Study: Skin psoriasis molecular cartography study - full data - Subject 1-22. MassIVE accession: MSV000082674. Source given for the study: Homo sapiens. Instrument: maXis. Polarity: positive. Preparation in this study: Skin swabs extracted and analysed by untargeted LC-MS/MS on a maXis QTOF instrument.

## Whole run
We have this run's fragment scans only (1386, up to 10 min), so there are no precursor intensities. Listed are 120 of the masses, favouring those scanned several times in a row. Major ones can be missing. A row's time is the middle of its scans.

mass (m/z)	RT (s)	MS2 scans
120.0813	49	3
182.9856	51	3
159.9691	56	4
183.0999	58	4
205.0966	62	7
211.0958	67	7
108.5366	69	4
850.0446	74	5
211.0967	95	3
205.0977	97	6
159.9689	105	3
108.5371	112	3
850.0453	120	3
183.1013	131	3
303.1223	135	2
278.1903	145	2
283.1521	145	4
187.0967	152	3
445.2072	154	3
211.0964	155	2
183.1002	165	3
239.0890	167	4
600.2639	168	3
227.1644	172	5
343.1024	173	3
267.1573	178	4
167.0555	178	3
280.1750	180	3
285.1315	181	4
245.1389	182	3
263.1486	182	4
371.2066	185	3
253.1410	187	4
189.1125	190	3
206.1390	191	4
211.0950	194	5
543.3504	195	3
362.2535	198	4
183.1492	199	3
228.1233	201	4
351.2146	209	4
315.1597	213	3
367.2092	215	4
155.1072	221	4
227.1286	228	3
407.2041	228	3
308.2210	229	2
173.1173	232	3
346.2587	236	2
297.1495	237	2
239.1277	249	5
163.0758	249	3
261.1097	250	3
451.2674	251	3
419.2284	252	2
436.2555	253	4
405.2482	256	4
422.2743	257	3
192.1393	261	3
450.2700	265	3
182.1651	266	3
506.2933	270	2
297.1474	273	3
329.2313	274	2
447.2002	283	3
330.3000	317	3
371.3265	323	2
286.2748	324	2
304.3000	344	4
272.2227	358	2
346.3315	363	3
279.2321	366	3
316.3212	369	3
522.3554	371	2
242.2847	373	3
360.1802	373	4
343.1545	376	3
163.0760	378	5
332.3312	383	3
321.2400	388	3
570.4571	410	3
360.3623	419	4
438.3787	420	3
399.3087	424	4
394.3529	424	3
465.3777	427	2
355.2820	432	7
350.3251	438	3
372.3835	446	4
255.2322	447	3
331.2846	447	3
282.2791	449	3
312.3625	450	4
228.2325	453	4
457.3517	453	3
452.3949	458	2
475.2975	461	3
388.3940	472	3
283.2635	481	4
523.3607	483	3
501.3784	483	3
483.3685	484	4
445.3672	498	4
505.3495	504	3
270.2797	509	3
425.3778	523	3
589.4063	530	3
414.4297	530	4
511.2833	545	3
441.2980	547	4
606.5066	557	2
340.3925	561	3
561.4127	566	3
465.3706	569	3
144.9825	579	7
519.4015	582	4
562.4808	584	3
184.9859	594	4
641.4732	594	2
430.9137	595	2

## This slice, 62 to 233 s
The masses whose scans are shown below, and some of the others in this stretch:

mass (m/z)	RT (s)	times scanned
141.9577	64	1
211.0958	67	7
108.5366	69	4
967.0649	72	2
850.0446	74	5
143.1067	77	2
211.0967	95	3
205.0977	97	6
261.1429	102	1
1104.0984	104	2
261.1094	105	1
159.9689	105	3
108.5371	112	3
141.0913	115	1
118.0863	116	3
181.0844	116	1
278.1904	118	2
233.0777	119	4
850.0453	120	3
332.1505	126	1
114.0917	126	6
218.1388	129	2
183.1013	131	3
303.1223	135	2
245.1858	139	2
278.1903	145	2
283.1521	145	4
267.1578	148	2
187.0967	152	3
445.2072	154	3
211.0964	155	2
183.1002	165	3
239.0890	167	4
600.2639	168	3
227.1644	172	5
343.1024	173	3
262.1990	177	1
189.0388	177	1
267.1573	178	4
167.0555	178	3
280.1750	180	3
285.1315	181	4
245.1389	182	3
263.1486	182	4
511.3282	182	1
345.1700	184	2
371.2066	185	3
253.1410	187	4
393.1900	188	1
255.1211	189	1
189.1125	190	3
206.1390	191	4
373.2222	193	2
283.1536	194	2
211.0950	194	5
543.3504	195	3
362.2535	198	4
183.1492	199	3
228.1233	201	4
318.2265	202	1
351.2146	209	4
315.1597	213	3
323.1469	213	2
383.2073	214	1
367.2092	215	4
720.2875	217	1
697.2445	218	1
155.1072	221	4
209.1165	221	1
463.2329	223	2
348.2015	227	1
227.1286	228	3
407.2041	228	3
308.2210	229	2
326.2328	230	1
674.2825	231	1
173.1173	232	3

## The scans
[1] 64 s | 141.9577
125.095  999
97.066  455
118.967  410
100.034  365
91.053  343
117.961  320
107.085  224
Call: No formula scored well. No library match.

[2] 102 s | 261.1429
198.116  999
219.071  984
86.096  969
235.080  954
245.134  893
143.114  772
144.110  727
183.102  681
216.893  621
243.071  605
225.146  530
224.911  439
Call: Tentative composition C11H21N2O5+. This scan alone may not settle the call. Some main peaks are unassigned, so the spectrum may be mixed.

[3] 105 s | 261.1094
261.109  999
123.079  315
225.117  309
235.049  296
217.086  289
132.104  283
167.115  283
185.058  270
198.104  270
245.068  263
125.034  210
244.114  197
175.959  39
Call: Tentative composition C13H18NaO4+. Another ion of the same compound would help confirm this.

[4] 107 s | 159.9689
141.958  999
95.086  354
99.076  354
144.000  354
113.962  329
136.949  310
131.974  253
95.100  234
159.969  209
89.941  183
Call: Losses from the precursor: H2O to 141.958, CO to 131.974. No formula scored well. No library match.

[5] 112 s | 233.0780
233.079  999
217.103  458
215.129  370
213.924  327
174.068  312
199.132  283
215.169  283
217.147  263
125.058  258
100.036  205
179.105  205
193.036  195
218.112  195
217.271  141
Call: Tentative composition C11H14NaO4+. Another ion of the same compound would help confirm this. Some main peaks are unassigned, so the spectrum may be mixed.

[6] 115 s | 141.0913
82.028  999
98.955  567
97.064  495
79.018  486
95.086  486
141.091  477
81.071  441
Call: Ion C8H13O2+, likely [M+H]+ of C8H12O2; structure open. Confidence 0.96.
Possible structures for C8H12O2 [M+H]+ (probability): Vinylcyclohexene dioxide, C1CC2OC2CC1C1CO1, p=26% | 2,4-hexadienyl acetate, CC=CC=CCOC(C)=O, p=7% | 1-(cyclopenten-1-yl)ethyl formate, CC(OC=O)C1=CCCC1, p=6% | methyl (1R,2R)-2-methylcyclopent-3-ene-1-carboxylate, COC(=O)C1CC=CC1C, p=4% | not listed, p=57%
Peak formulas, by exact mass: 79.018: C5H3O+ | 81.071: C6H9+ loss of C2H4O2 | 95.086: C7H11+ loss of CH2O2 | 97.064: C6H9O+ loss of C2H4O | 141.091: C8H13O2+ precursor

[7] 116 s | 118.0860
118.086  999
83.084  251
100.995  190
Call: Tentative composition C5H12NO2+. This scan alone may not settle the call.

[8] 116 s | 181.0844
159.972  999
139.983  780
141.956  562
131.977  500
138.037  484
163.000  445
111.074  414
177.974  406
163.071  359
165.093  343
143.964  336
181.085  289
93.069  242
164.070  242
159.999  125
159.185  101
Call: Tentative composition C10H13O3+. This scan alone may not settle the call. Some main peaks are unassigned, so the spectrum may be mixed.

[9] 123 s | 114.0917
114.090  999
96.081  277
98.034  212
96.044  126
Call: Ion C6H12NO+, likely [M+H]+ of C6H11NO; structure open.

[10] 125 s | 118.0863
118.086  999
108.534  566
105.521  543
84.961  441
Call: Tentative composition C5H12NO2+. This scan alone may not settle the call. Some main peaks are unassigned, so the spectrum may be mixed.

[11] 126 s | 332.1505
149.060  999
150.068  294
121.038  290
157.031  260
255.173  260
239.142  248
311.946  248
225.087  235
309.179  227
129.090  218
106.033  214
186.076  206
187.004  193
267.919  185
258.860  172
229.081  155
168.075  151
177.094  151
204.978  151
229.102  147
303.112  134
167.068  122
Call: Tentative composition C18H22NO5+.

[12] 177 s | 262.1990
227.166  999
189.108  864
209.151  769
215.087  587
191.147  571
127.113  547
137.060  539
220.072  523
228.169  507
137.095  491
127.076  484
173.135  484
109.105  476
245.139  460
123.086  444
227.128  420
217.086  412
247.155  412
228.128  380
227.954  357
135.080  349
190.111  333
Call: Tentative composition C13H28NO4+. This scan alone may not settle the call. Some main peaks are unassigned, so the spectrum may be mixed.

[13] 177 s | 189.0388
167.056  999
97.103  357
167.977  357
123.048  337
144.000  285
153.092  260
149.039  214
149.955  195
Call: Reads as siloxane background ion. This scan alone may not settle the call. Confidence 0.92.

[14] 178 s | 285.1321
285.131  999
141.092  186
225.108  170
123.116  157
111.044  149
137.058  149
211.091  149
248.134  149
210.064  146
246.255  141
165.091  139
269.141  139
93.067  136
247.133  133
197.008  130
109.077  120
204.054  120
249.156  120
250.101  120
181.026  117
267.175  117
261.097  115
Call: Tentative composition C12H22NaO6+. Another ion of the same compound would help confirm this.

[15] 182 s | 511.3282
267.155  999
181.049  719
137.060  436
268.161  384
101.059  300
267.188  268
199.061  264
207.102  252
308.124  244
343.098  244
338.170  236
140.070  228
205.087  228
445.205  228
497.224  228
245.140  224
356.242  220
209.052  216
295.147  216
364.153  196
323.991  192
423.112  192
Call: Tentative composition C26H48NaO8+. This scan alone may not settle the call. Some main peaks are unassigned, so the spectrum may be mixed.

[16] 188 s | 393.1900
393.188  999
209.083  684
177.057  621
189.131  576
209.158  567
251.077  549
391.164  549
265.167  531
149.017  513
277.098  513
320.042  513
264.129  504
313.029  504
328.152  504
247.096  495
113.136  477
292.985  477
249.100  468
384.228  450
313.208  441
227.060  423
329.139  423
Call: Tentative composition C19H30NaO7+. Another ion of the same compound would help confirm this. Some main peaks are unassigned, so the spectrum may be mixed.

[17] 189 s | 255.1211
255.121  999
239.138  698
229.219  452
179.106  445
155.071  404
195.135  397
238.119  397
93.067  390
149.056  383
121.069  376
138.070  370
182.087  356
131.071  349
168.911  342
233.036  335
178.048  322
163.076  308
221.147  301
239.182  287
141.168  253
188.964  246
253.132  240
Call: Tentative composition C11H20NaO5+. Another ion of the same compound would help confirm this.

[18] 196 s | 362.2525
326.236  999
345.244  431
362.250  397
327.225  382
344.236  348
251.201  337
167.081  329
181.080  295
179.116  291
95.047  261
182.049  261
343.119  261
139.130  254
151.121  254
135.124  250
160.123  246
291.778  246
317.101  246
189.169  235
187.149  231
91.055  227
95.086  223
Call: Tentative composition C18H36NO6+. This scan alone may not settle the call. Some main peaks are unassigned, so the spectrum may be mixed.

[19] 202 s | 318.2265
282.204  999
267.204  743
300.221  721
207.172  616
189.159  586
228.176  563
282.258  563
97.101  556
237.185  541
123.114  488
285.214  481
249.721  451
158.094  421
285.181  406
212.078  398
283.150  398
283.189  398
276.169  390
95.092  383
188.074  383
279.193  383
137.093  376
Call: Tentative composition C16H32NO5+. This scan alone may not settle the call. Some main peaks are unassigned, so the spectrum may be mixed.

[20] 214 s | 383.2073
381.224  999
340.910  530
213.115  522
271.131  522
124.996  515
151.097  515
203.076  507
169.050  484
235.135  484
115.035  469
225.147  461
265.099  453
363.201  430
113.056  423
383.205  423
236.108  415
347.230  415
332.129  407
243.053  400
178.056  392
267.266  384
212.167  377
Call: Losses from the precursor: HF to 363.201, HCl to 347.230. No formula scored well. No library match.

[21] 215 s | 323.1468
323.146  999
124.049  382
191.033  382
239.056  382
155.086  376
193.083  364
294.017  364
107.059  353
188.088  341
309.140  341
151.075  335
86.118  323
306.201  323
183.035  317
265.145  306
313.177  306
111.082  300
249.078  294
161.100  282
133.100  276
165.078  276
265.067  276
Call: Low-mass fragments fit 155.086 C12H11+. No formula scored well. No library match.

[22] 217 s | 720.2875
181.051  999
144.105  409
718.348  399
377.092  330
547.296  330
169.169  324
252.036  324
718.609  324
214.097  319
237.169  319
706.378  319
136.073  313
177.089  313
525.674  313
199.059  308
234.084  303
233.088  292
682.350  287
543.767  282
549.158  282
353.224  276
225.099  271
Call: Tentative composition C35H46NO15+. Confidence 0.89. Class: Tannins. This scan alone may not settle the call.
Peak formulas, by exact mass: 181.051: C9H9O4+ | 199.059: C9H11O5+ | 214.097: C14H14O2+• | 225.099: C11H15NO4+• | 237.169: C11H25O5+ | 252.036: C7H10NO9+ | 353.224: C27H29+ | 377.092: C11H21O14+ | 547.296: C33H41NO6+• | 549.158: C26H29O13+

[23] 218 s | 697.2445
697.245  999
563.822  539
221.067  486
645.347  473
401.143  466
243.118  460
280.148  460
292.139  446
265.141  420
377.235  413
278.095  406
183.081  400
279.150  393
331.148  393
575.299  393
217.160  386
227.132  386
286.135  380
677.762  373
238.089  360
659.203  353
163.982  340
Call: Tentative composition C34H42NaO14+. Another ion of the same compound would help confirm this.

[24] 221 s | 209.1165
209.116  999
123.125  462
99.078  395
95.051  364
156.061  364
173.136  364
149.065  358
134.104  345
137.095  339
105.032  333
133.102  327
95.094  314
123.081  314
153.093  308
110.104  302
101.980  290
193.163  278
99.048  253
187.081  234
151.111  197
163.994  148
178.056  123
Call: Tentative composition C12H17O3+. This scan alone may not settle the call. Some main peaks are unassigned, so the spectrum may be mixed.

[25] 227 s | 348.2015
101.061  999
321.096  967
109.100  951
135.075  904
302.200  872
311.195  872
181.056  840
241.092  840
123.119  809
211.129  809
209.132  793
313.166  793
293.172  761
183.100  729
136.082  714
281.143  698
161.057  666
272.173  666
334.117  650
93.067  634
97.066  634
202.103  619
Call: Losses from the precursor: H2O + NH3 to 313.166. Low-mass fragments fit 101.061 C5H9O2+, 97.066 C6H9O+. No formula scored well. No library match.

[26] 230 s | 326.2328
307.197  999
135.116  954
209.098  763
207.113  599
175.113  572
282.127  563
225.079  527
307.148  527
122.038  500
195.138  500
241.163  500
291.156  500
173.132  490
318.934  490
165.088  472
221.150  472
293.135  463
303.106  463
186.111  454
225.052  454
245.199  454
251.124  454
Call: Tentative composition C18H32NO4+. Some main peaks are unassigned, so the spectrum may be mixed.

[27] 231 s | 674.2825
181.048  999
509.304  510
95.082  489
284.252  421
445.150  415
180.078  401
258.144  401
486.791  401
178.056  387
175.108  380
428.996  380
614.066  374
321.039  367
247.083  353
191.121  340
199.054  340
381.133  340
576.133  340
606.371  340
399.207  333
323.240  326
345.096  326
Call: Tentative composition C34H44NO13+. This scan alone may not settle the call.

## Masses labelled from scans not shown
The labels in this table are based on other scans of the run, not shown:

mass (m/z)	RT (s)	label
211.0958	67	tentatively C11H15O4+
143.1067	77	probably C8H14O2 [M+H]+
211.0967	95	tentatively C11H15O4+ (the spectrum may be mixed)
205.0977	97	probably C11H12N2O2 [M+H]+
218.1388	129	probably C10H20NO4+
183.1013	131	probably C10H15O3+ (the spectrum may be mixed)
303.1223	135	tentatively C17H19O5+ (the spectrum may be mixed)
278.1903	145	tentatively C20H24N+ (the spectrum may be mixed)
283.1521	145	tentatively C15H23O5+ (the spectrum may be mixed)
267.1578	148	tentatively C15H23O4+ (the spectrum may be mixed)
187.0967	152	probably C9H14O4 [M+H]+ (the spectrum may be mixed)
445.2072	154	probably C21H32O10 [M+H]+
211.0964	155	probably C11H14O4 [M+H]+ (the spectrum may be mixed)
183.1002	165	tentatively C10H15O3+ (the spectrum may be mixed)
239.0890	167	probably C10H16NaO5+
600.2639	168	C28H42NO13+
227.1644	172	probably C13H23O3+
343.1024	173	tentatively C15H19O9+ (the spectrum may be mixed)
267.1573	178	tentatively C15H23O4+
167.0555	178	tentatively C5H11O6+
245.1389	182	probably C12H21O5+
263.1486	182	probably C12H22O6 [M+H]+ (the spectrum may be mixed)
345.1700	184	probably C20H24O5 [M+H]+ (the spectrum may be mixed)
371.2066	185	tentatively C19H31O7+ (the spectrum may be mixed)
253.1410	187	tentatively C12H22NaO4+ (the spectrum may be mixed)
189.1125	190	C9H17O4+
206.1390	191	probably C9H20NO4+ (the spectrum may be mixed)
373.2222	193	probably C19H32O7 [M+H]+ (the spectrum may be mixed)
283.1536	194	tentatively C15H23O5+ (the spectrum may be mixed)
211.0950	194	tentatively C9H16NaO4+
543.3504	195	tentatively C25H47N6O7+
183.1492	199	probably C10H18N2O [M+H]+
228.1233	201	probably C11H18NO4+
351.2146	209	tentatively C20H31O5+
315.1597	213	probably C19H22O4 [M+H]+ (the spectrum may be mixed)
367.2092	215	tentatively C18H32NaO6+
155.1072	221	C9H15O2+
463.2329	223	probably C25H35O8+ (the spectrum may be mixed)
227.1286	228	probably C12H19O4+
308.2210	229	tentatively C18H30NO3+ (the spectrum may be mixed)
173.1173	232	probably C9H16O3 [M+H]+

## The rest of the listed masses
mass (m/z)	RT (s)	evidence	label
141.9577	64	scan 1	no label
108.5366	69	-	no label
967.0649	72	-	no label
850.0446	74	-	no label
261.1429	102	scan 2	tentatively C11H21N2O5+ (the spectrum may be mixed)
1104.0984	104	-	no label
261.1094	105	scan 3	tentatively C13H18NaO4+
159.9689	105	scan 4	no label
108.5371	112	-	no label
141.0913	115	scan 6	probably C8H12O2 [M+H]+
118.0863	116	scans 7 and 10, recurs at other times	tentatively C5H12NO2+ (perhaps background, or a peak's tail)
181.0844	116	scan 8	tentatively C10H13O3+ (the spectrum may be mixed)
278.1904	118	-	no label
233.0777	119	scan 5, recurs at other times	tentatively C11H14NaO4+ (the spectrum may be mixed) (perhaps background, or a peak's tail)
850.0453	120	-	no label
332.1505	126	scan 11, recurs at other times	tentatively C18H22NO5+ (perhaps background, or a peak's tail)
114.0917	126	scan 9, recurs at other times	probably C6H11NO [M+H]+ (perhaps background, or a peak's tail)
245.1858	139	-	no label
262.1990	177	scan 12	tentatively C13H28NO4+ (the spectrum may be mixed)
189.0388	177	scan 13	probably a siloxane background ion
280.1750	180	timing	probably [M+NH4]+ of the molecule that gives 263.1486 (C12H22O6)
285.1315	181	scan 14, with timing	probably [M+Na]+ of the molecule that gives 263.1486 (C12H22O6)
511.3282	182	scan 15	tentatively C26H48NaO8+ (the spectrum may be mixed)
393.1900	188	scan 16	tentatively C19H30NaO7+ (the spectrum may be mixed)
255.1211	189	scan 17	tentatively C11H20NaO5+
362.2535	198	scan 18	tentatively C18H36NO6+ (the spectrum may be mixed)
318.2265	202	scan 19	tentatively C16H32NO5+ (the spectrum may be mixed)
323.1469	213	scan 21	no label
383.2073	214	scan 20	no label
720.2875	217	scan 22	tentatively C35H46NO15+
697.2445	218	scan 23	tentatively C34H42NaO14+
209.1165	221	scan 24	tentatively C12H17O3+ (the spectrum may be mixed)
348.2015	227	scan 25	no label
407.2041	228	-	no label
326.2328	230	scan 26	tentatively C18H32NO4+ (the spectrum may be mixed)
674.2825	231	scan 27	tentatively C34H44NO13+

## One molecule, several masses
- At 182 s, 3 masses probably come from one molecule, C12H22O6: 263.1486 [M+H]+, 285.1315 [M+Na]+ and 280.1750 [M+NH4]+.